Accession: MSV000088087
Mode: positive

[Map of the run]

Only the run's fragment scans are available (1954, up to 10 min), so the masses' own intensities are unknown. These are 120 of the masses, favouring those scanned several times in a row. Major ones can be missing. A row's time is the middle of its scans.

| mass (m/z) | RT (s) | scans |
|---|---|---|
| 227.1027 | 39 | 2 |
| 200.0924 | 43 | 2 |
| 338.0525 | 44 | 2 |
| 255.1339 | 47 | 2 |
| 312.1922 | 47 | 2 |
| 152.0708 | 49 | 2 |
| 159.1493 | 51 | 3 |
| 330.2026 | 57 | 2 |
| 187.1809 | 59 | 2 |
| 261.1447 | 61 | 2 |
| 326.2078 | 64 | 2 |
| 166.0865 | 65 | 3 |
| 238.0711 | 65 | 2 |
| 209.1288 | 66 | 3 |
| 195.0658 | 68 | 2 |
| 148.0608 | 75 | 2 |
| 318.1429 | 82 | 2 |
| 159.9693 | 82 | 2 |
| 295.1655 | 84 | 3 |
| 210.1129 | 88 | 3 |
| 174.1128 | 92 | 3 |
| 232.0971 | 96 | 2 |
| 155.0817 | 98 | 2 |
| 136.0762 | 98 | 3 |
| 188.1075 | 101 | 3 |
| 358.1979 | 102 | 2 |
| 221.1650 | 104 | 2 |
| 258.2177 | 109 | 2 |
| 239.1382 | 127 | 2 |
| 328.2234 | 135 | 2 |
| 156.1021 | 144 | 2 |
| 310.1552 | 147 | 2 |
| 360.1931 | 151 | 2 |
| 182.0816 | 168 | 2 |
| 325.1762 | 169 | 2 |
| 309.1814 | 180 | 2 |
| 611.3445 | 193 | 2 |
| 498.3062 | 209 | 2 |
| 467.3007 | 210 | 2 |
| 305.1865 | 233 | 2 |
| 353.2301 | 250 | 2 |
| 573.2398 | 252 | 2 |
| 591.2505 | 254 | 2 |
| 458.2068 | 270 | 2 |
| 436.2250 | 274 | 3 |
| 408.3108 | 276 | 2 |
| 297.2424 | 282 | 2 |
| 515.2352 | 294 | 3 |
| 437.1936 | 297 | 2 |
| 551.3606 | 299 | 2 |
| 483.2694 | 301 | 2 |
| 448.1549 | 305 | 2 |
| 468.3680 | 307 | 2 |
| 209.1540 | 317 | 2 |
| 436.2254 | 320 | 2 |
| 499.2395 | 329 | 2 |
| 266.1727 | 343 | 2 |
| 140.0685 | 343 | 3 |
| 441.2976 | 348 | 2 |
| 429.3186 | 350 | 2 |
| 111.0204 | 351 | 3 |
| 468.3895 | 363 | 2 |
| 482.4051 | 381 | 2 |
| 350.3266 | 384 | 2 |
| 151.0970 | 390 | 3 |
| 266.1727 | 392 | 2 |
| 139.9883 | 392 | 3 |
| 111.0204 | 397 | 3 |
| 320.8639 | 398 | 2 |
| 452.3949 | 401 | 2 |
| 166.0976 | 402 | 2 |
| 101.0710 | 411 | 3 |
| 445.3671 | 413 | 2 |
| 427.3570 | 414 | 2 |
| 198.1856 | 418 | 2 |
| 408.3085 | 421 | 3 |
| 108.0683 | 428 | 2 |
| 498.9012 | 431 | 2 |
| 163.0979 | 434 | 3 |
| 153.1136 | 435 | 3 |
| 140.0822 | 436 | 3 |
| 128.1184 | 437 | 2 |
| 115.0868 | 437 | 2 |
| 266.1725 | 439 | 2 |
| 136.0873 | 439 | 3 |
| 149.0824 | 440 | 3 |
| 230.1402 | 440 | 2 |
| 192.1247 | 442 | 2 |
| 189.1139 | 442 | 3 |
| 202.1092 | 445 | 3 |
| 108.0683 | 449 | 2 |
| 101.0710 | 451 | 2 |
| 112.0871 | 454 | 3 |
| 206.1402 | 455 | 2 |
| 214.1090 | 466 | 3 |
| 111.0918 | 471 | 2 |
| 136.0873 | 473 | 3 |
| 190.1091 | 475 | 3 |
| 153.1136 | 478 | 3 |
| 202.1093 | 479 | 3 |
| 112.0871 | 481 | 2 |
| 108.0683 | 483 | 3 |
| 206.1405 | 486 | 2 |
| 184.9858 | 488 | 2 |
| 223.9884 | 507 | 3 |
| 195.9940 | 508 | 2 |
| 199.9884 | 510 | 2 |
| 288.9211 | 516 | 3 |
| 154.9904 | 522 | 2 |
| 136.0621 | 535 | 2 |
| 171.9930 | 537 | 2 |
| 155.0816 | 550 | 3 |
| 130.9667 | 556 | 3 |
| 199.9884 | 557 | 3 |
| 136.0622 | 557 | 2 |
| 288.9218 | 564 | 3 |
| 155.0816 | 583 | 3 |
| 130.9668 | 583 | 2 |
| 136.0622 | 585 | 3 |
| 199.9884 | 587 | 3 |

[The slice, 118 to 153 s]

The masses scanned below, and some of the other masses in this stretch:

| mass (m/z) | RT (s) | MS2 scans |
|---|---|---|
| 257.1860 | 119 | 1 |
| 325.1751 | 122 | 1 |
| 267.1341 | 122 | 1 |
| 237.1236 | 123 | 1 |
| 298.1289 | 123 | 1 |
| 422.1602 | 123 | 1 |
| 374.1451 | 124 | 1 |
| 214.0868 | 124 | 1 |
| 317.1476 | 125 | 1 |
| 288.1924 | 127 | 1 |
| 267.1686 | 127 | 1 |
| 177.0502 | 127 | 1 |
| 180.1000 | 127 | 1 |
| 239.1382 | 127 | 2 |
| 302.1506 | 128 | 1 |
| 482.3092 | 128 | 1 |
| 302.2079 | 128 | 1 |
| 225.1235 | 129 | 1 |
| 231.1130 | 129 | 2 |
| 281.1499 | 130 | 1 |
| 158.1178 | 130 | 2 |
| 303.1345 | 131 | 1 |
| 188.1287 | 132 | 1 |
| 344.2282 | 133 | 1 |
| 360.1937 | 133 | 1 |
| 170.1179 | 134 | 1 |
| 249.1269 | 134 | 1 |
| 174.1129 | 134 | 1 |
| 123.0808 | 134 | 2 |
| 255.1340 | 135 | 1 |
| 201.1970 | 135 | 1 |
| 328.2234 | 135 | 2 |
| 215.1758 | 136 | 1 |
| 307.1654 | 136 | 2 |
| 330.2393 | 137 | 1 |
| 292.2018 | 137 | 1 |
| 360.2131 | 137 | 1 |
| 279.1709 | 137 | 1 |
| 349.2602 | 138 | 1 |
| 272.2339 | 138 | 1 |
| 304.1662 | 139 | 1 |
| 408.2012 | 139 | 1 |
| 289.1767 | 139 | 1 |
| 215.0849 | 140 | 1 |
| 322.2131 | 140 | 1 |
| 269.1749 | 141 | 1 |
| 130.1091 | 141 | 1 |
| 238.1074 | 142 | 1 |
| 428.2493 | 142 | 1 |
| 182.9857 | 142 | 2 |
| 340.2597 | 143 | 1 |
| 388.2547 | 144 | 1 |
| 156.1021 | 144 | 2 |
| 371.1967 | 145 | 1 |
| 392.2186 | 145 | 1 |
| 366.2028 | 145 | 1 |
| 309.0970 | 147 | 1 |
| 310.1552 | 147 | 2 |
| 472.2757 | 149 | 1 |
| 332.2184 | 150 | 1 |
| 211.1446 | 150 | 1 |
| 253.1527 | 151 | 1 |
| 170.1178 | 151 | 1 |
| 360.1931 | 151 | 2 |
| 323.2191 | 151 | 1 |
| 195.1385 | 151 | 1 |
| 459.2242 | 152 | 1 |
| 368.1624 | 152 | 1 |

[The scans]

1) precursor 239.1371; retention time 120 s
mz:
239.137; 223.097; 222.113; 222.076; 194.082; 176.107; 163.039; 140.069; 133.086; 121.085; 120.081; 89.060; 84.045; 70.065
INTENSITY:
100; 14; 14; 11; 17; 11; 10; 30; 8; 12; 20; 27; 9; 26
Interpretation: Ion C10H20N2NaO3+, likely [M+Na]+ of C10H20N2O3; structure open. This ion alone may not settle the call.
Peak assignments: m/z 70.065 C4H8N+ | m/z 84.045 C4H6NO+ | m/z 89.060 C4H9O2+ | m/z 120.081 C8H10N+ | m/z 133.086 C6H13O3+ | m/z 140.069 C5H11NNaO2+ (C5H9NO lost) | m/z 239.137 precursor

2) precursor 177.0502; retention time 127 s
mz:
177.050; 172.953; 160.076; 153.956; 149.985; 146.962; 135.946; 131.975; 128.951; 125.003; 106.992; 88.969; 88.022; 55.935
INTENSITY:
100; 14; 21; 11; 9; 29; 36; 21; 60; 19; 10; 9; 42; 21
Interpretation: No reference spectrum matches. No confident formula.

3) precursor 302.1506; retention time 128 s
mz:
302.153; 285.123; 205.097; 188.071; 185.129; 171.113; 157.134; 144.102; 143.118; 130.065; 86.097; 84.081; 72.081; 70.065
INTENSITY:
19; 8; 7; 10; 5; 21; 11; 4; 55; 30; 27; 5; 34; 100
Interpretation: [M+H]+ of C16H19N3O3; probably prolyltryptophan, O=C(O)C(Cc1c[nH]c2ccccc12)NC(=O)C1CCCN1 or a near isomer.
Peak assignments: m/z 70.065 C4H8N+ | m/z 72.081 C4H10N+ | m/z 84.081 C5H10N+ | m/z 86.097 C5H12N+ | m/z 130.065 C9H8N+ | m/z 143.118 C7H15N2O+ | m/z 144.102 C7H14NO2+ | m/z 171.113 C8H15N2O2+ | m/z 188.071 C11H10NO2+ | m/z 205.097 C11H13N2O2+ (C5H7NO lost) | m/z 285.123 C16H17N2O3+ (NH3 lost) | m/z 302.153 precursor

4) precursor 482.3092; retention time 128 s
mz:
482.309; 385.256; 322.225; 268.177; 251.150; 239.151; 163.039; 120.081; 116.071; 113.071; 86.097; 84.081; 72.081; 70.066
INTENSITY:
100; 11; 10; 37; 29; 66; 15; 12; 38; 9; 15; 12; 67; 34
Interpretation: Ion formula probably C22H40N7O5+.
Peak assignments: m/z 70.066 C4H8N+ | m/z 72.081 C4H10N+ | m/z 84.081 C5H10N+ | m/z 86.097 C5H12N+ | m/z 113.071 C5H9N2O+ | m/z 116.071 C5H10NO2+ | m/z 120.081 C8H10N+ | m/z 163.039 C9H7O3+ | m/z 239.151 C11H19N4O2+ | m/z 251.150 C12H19N4O2+ | m/z 268.177 C12H22N5O2+ | m/z 322.225 C16H28N5O2+ | m/z 385.256 C17H33N6O4+ (C5H7NO lost) | m/z 482.309 precursor

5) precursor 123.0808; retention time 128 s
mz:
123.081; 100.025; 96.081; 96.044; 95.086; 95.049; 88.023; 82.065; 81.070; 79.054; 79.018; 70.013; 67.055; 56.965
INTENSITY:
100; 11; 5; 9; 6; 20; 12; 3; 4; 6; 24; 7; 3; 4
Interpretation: Ion C8H11O+, likely [M+H]+ of C8H10O; structure open.
Peak assignments: m/z 67.055 C5H7+ (C3H4O lost) | m/z 79.018 C5H3O+ (C3H8 lost) | m/z 79.054 C6H7+ (C2H4O lost) | m/z 81.070 C6H9+ (C2H2O lost) | m/z 95.049 C6H7O+ (C2H4 lost) | m/z 95.086 C7H11+ (CO lost) | m/z 123.081 precursor

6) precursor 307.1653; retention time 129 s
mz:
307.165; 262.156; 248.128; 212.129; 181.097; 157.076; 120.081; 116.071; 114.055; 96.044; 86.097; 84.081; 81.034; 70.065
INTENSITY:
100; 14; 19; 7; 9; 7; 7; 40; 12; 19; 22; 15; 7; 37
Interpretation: Ion C16H23N2O4+, likely [M+H]+ of C16H22N2O4; structure open. This scan alone may not settle the call.
Peak assignments: m/z 70.065 C4H8N+ | m/z 81.034 C5H5O+ | m/z 84.081 C5H10N+ | m/z 86.097 C5H12N+ | m/z 96.044 C5H6NO+ | m/z 114.055 C5H8NO2+ | m/z 116.071 C5H10NO2+ | m/z 120.081 C8H10N+ | m/z 157.076 C10H9N2+ | m/z 181.097 C9H13N2O2+ | m/z 212.129 C11H18NO3+ (C5H5NO lost) | m/z 248.128 C14H18NO3+ (C2H5NO lost) | m/z 307.165 precursor

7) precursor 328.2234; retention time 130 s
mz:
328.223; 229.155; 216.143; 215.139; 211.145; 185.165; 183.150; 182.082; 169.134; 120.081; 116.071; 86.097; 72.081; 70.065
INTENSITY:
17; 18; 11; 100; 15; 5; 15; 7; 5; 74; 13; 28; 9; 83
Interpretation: Ion C16H30N3O4+, likely [M+H]+ of C16H29N3O4; structure open.
Structure candidates for C16H29N3O4 [M+H]+, most likely first: 9% Ile-Val-Pro, CCC(C)C(N)C(=O)NC(C(=O)N1CCCC1C(=O)O)C(C)C | 7% Ile-Pro-Val, CCC(C)C(N)C(=O)N1CCCC1C(=O)NC(C(=O)O)C(C)C | 3% Val-Ile-Pro, CCC(C)C(NC(=O)C(N)C(C)C)C(=O)N1CCCC1C(=O)O | 81% other
Peak assignments: m/z 70.065 C4H8N+ | m/z 72.081 C4H10N+ | m/z 86.097 C5H12N+ | m/z 116.071 C5H10NO2+ | m/z 120.081 C8H10N+ | m/z 169.134 C9H17N2O+ | m/z 182.082 C9H12NO3+ | m/z 183.150 C10H19N2O+ | m/z 185.165 C10H21N2O+ | m/z 211.145 C11H19N2O2+ | m/z 215.139 C10H19N2O3+ | m/z 229.155 C11H21N2O3+ (C5H9NO lost) | m/z 328.223 precursor

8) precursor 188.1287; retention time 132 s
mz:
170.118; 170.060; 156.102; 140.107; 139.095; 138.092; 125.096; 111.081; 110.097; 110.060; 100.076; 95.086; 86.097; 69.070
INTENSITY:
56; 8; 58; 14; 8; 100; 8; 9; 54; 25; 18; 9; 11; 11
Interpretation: Ion C9H18NO3+, likely [M+H]+ of C9H17NO3; structure open.
Peak assignments: m/z 69.070 C5H9+ | m/z 86.097 C5H12N+ | m/z 95.086 C7H11+ (C2H7NO3 lost) | m/z 100.076 C5H10NO+ (C4H8O2 lost) | m/z 110.060 C6H8NO+ | m/z 110.097 C7H12N+ (C2H6O3 lost) | m/z 111.081 C7H11O+ (C2H7NO2 lost) | m/z 125.096 C8H13O+ (CH5NO2 lost) | m/z 138.092 C8H12NO+ | m/z 140.107 C8H14NO+ (CH4O2 lost) | m/z 156.102 C8H14NO2+ (CH4O lost) | m/z 170.118 C9H16NO2+ (H2O lost)

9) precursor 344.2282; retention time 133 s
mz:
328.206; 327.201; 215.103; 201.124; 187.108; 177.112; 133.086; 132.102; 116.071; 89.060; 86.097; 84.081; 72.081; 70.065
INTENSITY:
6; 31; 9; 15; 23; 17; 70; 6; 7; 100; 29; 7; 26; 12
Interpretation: The ion is C14H34NO8+.
Peak assignments: m/z 89.060 C4H9O2+ | m/z 133.086 C6H13O3+ | m/z 177.112 C8H17O4+ | m/z 327.201 C14H31O8+ (NH3 lost)

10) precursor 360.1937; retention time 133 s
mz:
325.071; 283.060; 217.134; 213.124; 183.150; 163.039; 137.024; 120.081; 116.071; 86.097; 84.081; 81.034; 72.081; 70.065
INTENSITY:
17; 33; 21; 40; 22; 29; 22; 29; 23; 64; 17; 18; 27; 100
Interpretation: Ion formula probably C16H30N3O4S+. This scan alone may not settle the call.
Peak assignments: m/z 70.065 C4H8N+ | m/z 72.081 C4H10N+ | m/z 81.034 C5H5O+ | m/z 84.081 C5H10N+ | m/z 86.097 C5H12N+ | m/z 116.071 C5H10NO2+ | m/z 120.081 C8H10N+ | m/z 137.024 C7H5O3+ | m/z 163.039 C9H7O3+ | m/z 183.150 C10H19N2O+ | m/z 213.124 C10H17N2O3+ | m/z 217.134 C13H17N2O+

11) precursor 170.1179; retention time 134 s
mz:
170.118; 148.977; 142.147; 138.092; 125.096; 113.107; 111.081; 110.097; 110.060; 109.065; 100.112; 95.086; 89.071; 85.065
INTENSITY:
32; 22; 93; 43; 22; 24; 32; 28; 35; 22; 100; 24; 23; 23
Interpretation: Elutes with scan 8, and the two masses fit one molecule, C9H17NO3, as [M+H]+ there and [M+H-H2O]+ here. The ion is then C9H16NO2+.
Peak assignments: m/z 85.065 C5H9O+ (C4H7NO lost) | m/z 95.086 C7H11+ (C2H5NO2 lost) | m/z 100.112 C6H14N+ (C3H2O2 lost) | m/z 109.065 C7H9O+ (C2H7NO lost) | m/z 110.060 C6H8NO+ (C3H8O lost) | m/z 110.097 C7H12N+ (C2H4O2 lost) | m/z 111.081 C7H11O+ (C2H5NO lost) | m/z 125.096 C8H13O+ (CH3NO lost) | m/z 138.092 C8H12NO+ (CH4O lost) | m/z 170.118 precursor

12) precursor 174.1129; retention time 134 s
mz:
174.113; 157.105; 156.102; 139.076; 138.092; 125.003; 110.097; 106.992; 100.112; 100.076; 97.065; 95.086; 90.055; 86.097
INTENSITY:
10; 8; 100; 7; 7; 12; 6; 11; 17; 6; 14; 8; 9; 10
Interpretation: Ion C8H16NO3+, likely [M+H]+ of C8H15NO3; structure open.
Peak assignments: m/z 86.097 C5H12N+ (C3H4O3 lost) | m/z 90.055 C3H8NO2+ (C5H8O lost) | m/z 95.086 C7H11+ (CH5NO3 lost) | m/z 97.065 C6H9O+ (C2H7NO2 lost) | m/z 100.076 C5H10NO+ (C3H6O2 lost) | m/z 100.112 C6H14N+ (C2H2O3 lost) | m/z 110.097 C7H12N+ (CH2O2 + H2O lost) | m/z 138.092 C8H12NO+ (2 H2O lost) | m/z 139.076 C8H11O2+ (H2O + NH3 lost) | m/z 156.102 C8H14NO2+ (H2O lost) | m/z 174.113 precursor

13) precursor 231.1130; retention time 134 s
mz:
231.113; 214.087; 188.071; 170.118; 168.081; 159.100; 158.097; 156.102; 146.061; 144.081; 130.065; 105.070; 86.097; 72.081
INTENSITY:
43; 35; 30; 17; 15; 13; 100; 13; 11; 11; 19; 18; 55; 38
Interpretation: [M+H]+ of C13H14N2O2, probably Tetrahydroharman-3-carboxylic acid, CC1NC(C(=O)O)Cc2c1[nH]c1ccccc21.
Structure candidates for C13H14N2O2 [M+H]+, most likely first: 88% Tetrahydroharman-3-carboxylic acid, CC1NC(C(=O)O)Cc2c1[nH]c1ccccc21 | 12% other
Peak assignments: m/z 72.081 C4H10N+ | m/z 105.070 C8H9+ | m/z 130.065 C9H8N+ indolylmethyl (quinolinium) | m/z 144.081 C10H10N+ (C3H5NO2 lost) | m/z 146.061 C9H8NO+ (C4H7NO lost) | m/z 158.097 C11H12N+ (C2H3NO2 lost) | m/z 168.081 C12H10N+ (CH5NO2 lost) | m/z 188.071 C11H10NO2+ (C2H5N lost) | m/z 214.087 C13H12NO2+ (NH3 lost) | m/z 231.113 precursor

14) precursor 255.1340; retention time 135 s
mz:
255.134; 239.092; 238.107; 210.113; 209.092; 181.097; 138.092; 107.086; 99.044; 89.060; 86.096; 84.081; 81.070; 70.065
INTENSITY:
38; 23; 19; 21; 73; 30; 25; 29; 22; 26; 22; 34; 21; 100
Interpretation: The ion is C12H19N2O4+.
Peak assignments: m/z 70.065 C4H8N+ | m/z 81.070 C6H9+ | m/z 84.081 C5H10N+ | m/z 86.096 C5H12N+ | m/z 89.060 C4H9O2+ | m/z 99.044 C5H7O2+ | m/z 107.086 C8H11+ | m/z 138.092 C8H12NO+ | m/z 181.097 C9H13N2O2+ (C3H6O2 lost) | m/z 209.092 C10H13N2O3+ (C2H6O lost) | m/z 210.113 C11H16NO3+ (CH3NO lost) | m/z 238.107 C12H16NO4+ (NH3 lost) | m/z 255.134 precursor

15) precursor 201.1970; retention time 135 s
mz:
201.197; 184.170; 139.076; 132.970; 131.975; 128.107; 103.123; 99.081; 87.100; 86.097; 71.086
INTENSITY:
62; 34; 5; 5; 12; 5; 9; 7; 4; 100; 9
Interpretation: Tentatively N-(5-aminopentyl)hexanamide, CCCCCC(=O)NCCCCCN or a related isomer (C11H24N2O, [M+H]+). This structure is predicted, not taken from a compound database.
Peak assignments: m/z 71.086 C5H11+ | m/z 86.097 C5H12N+ | m/z 99.081 C6H11O+ | m/z 103.123 C5H15N2+ (C6H10O lost) | m/z 128.107 C7H14NO+ (C4H11N lost) | m/z 184.170 C11H22NO+ (NH3 lost) | m/z 201.197 precursor

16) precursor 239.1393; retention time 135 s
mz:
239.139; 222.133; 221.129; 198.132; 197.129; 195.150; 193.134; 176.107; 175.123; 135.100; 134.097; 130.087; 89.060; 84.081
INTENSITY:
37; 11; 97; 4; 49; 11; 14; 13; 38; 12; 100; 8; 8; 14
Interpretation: Ion C12H19N2O3+, likely [M+H]+ of C12H18N2O3; structure open.
Structure candidates for C12H18N2O3 [M+H]+, most likely first: 13% CC(=O)NC(CCCCn1cccc1)C(=O)O (in silico) | 6% CC(=O)c1cccn1CCCCC(N)C(=O)O (in silico) | 81% other
Peak assignments: m/z 84.081 C5H10N+ | m/z 130.087 C6H12NO2+ | m/z 134.097 C9H12N+ | m/z 175.123 C11H15N2+ (CH2O2 + H2O lost) | m/z 176.107 C11H14NO+ (CH5NO2 lost) | m/z 193.134 C11H17N2O+ (CH2O2 lost) | m/z 195.150 C11H19N2O+ (CO2 lost) | m/z 197.129 C10H17N2O2+ (C2H2O lost) | m/z 221.129 C12H17N2O2+ (H2O lost) | m/z 239.139 precursor

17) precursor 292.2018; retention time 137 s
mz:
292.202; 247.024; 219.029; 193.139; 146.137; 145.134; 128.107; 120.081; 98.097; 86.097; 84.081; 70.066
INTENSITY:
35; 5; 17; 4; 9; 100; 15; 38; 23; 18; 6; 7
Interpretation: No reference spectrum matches. Candidate ion formulas, none certain: C16H26N3O2+, score 0.34. By mass alone: 145.134 C7H17N2O+, 128.107 C7H14NO+, 120.081 C8H10N+, 98.097 C6H12N+, 86.097 C5H12N+, 84.081 C5H10N+, 70.066 C4H8N+.

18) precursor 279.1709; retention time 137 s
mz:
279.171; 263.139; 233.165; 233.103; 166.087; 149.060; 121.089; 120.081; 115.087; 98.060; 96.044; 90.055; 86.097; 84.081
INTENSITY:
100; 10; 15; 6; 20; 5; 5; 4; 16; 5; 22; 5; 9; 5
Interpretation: The ion is C15H23N2O3+.
Peak assignments: m/z 84.081 C5H10N+ | m/z 86.097 C5H12N+ | m/z 90.055 C3H8NO2+ | m/z 96.044 C5H6NO+ | m/z 98.060 C5H8NO+ | m/z 115.087 C5H11N2O+ | m/z 120.081 C8H10N+ | m/z 121.089 C8H11N+• | m/z 149.060 C9H9O2+ | m/z 166.087 C9H12NO2+ | m/z 233.165 C14H21N2O+ (CH2O2 lost) | m/z 263.139 C14H19N2O3+ (CH4 lost) | m/z 279.171 precursor

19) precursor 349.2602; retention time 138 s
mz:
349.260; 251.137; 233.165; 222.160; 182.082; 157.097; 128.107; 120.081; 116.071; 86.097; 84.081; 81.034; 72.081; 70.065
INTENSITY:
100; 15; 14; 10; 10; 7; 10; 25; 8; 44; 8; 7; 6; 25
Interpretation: Ion formula probably C19H33N4O2+.
Peak assignments: m/z 70.065 C4H8N+ | m/z 72.081 C4H10N+ | m/z 81.034 C5H5O+ | m/z 84.081 C5H10N+ | m/z 86.097 C5H12N+ | m/z 116.071 C5H10NO2+ | m/z 120.081 C8H10N+ | m/z 128.107 C7H14NO+ | m/z 157.097 C7H13N2O2+ | m/z 222.160 C12H20N3O+ | m/z 233.165 C14H21N2O+ | m/z 349.260 precursor

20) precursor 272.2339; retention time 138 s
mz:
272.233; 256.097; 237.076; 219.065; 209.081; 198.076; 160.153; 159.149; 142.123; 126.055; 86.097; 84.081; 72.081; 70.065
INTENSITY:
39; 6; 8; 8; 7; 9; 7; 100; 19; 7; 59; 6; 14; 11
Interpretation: Ion C14H30N3O2+, likely [M+H]+ of C14H29N3O2; structure open. Class: Carboxylic acids and derivatives.
Peak assignments: m/z 70.065 C4H8N+ | m/z 72.081 C4H10N+ | m/z 84.081 C5H10N+ | m/z 86.097 C5H12N+ | m/z 126.055 C6H8NO2+ | m/z 142.123 C8H16NO+ | m/z 159.149 C8H19N2O+ | m/z 272.233 precursor

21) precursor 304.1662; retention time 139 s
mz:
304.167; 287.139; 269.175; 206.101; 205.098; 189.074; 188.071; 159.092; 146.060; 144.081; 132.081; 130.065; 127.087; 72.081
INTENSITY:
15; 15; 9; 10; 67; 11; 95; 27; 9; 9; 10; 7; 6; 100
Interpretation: Neutral formula C16H21N3O3 ([M+H]+); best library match Val-trp, SMILES CC(C)C(N)C(=O)NC(Cc1c[nH]c2ccccc12)C(=O)O.
Peak assignments: m/z 72.081 C4H10N+ valine immonium | m/z 127.087 C6H11N2O+ | m/z 130.065 C9H8N+ indolylmethyl (quinolinium) | m/z 132.081 C9H10N+ (piece *Cc1c[nH]c2ccccc12) | m/z 144.081 C10H10N+ | m/z 146.060 C9H8NO+ | m/z 159.092 C10H11N2+ tryptophan immonium | m/z 188.071 C11H10NO2+ (piece *C(Cc1c[nH]c2ccccc12)C(=O)O) | m/z 205.098 C11H13N2O2+ (piece *NC(Cc1c[nH]c2ccccc12)C(=O)O) | m/z 287.139 C16H19N2O3+ (NH3 lost) | m/z 304.167 precursor

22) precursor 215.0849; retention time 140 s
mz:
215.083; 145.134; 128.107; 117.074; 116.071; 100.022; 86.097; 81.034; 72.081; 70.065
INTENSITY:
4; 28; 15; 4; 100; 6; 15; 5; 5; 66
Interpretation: Ion formula probably C9H15N2O2S+.
Peak assignments: m/z 70.065 C4H8N+ | m/z 72.081 C4H10N+ | m/z 81.034 C5H5O+ | m/z 86.097 C5H12N+ | m/z 100.022 C4H6NS+ | m/z 116.071 C5H10NO2+ (C4H5NS lost) | m/z 128.107 C7H14NO+ (C2HNOS lost) | m/z 215.083 precursor

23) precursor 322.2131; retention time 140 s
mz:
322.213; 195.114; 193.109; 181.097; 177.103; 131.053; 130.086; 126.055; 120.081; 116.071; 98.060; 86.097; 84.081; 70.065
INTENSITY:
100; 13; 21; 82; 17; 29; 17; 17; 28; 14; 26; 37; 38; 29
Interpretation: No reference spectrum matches. Candidate ion formulas, none certain: C17H28N3O3+, score 0.51. Top candidate: [M+H]+ of C17H27N3O3. If C17H28N3O3+: assigned ions: 195.114 C10H15N2O2+, 181.097 C9H13N2O2+, 177.103 C10H13N2O+, 130.086 C6H12NO2+, 126.055 C6H8NO2+, 120.081 C8H10N+, 116.071 C5H10NO2+, 98.060 C5H8NO+, 86.097 C5H12N+, 84.081 C5H10N+, 70.065 C4H8N+.

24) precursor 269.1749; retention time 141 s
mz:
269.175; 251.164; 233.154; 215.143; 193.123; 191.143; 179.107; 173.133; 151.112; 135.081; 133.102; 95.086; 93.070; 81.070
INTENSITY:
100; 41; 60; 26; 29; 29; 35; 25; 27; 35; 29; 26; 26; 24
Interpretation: The ion is C15H25O4+.
Structure candidates for C15H24O4 [M+H]+, most likely first: 13% Deoxydihydro-artemisinin, CC1CCC2C(C)C(O)OC3OC4(C)CCC1C32O4 | 87% other
Peak assignments: m/z 81.070 C6H9+ | m/z 93.070 C7H9+ | m/z 95.086 C7H11+ | m/z 133.102 C10H13+ | m/z 135.081 C9H11O+ | m/z 151.112 C10H15O+ | m/z 173.133 C13H17+ | m/z 179.107 C11H15O2+ (C4H10O2 lost) | m/z 191.143 C13H19O+ (C2H6O3 lost) | m/z 193.123 C12H17O2+ (C3H8O2 lost) | m/z 215.143 C15H19O+ (3 H2O lost) | m/z 233.154 C15H21O2+ (2 H2O lost) | m/z 251.164 C15H23O3+ (H2O lost) | m/z 269.175 precursor

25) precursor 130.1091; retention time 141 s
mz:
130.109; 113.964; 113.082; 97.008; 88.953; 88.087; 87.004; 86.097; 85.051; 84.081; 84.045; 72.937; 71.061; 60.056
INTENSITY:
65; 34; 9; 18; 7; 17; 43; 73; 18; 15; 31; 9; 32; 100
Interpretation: Ion C4H12N5+, likely [M+H]+ of C4H11N5; structure open.

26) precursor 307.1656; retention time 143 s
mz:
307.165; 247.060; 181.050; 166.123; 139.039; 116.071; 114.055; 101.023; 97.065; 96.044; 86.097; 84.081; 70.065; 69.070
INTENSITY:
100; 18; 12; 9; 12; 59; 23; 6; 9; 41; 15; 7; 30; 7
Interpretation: The ion is C16H23N2O4+.
Peak assignments: m/z 69.070 C5H9+ | m/z 70.065 C4H8N+ | m/z 84.081 C5H10N+ | m/z 86.097 C5H12N+ | m/z 96.044 C5H6NO+ | m/z 97.065 C6H9O+ | m/z 101.023 C4H5O3+ | m/z 114.055 C5H8NO2+ | m/z 116.071 C5H10NO2+ | m/z 139.039 C7H7O3+ | m/z 166.123 C10H16NO+ | m/z 181.050 C9H9O4+ | m/z 307.165 precursor

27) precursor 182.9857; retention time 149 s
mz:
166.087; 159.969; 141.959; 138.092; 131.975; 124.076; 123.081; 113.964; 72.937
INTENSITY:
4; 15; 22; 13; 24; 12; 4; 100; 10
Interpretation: Reads as inorganic or metal-containing ion.

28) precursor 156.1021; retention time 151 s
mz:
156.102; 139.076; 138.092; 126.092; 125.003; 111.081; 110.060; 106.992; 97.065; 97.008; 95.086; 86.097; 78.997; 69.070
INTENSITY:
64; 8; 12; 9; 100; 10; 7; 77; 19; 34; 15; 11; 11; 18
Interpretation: Ion C8H14NO2+, likely [M+H]+ of C8H13NO2; structure open. Much of the strong signal is not assigned to this ion.

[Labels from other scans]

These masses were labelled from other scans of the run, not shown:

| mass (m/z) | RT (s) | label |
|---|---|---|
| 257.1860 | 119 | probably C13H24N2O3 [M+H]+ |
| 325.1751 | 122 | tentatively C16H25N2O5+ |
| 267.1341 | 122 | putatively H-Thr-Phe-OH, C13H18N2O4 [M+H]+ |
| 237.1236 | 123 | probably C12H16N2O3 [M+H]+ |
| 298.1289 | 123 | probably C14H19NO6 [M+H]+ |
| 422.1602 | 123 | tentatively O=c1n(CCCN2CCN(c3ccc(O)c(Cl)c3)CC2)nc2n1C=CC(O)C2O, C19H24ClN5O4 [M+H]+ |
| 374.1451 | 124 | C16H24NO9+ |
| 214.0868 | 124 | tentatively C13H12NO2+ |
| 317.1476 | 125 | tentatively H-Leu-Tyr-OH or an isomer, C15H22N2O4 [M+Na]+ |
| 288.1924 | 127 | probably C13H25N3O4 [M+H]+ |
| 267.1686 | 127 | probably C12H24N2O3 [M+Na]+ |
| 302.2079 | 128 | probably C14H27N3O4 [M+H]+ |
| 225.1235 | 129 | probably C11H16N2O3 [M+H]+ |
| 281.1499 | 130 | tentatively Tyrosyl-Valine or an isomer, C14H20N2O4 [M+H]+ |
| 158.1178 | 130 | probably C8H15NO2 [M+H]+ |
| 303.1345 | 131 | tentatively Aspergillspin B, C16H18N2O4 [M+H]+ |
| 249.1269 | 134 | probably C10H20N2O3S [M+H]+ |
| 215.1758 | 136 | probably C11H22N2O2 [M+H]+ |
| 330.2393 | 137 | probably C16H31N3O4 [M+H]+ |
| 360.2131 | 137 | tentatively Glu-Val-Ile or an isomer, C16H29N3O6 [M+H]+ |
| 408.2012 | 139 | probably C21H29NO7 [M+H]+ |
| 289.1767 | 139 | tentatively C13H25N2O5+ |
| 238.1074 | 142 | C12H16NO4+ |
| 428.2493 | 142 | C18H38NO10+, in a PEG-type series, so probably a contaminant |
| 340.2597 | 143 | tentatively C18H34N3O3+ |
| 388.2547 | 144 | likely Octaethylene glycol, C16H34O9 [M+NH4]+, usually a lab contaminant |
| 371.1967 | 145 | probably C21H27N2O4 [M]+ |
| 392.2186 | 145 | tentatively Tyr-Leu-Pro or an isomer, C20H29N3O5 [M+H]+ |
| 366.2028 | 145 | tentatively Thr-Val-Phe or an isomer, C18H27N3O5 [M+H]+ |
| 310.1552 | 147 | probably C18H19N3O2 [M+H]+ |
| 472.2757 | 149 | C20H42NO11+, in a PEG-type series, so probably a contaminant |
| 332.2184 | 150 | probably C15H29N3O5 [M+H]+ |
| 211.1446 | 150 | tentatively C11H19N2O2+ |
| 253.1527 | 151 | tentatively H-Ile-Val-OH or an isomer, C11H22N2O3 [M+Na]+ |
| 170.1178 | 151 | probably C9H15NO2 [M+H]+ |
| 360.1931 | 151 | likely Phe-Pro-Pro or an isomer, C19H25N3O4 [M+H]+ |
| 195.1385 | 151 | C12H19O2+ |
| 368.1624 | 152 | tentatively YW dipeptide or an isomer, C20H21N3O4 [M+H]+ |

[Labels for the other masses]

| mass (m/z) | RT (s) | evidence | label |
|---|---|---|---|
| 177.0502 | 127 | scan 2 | unassigned |
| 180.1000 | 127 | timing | probably [M+Na]+ of the molecule that gives 158.1178 (C8H15NO2) |
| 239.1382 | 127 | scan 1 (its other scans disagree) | probably C10H20N2O3 [M+Na]+ |
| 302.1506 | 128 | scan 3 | likely prolyltryptophan or an isomer, C16H19N3O3 [M+H]+ |
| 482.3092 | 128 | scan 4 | tentatively C22H40N7O5+ |
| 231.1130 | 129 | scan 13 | likely Tetrahydroharman-3-carboxylic acid, C13H14N2O2 [M+H]+ |
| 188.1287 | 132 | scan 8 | probably C9H17NO3 [M+H]+ |
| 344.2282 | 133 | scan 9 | C14H34NO8+ |
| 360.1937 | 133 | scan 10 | tentatively C16H30N3O4S+ |
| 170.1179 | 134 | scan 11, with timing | probably [M+H-H2O]+ of the molecule that gives 188.1287 (C9H17NO3) |
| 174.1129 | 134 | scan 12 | probably C8H15NO3 [M+H]+ |
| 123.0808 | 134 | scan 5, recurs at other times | probably C8H10O [M+H]+ (perhaps background, or a peak's tail) |
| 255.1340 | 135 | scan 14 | C12H19N2O4+ |
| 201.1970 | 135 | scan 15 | tentatively N-(5-aminopentyl)hexanamide or an isomer, C11H24N2O [M+H]+ |
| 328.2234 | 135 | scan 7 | probably C16H29N3O4 [M+H]+ |
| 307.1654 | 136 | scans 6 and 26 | probably C16H22N2O4 [M+H]+ |
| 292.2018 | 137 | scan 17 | unassigned |
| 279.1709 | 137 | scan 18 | C15H23N2O3+ |
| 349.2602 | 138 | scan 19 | tentatively C19H33N4O2+ |
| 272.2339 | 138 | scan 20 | probably C14H29N3O2 [M+H]+ |
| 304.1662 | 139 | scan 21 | putatively Val-trp, C16H21N3O3 [M+H]+ |
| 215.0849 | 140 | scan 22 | tentatively C9H15N2O2S+ |
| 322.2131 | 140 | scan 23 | unassigned |
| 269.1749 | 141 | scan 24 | C15H25O4+ |
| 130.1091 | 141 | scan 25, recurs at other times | probably C4H11N5 [M+H]+ (perhaps background, or a peak's tail) |
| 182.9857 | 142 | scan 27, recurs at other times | probably an inorganic or metal-containing ion (perhaps background, or a peak's tail) |
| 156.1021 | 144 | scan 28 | probably C8H13NO2 [M+H]+ (the spectrum may be mixed) |
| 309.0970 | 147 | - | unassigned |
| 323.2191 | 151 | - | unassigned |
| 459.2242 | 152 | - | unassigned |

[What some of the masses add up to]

- At 130 s, 2 masses probably come from one molecule, C8H15NO2: 158.1178 [M+H]+ and 180.1000 [M+Na]+.
- At 132 s, 2 masses probably come from one molecule, C9H17NO3: 188.1287 [M+H]+ and 170.1179 [M+H-H2O]+.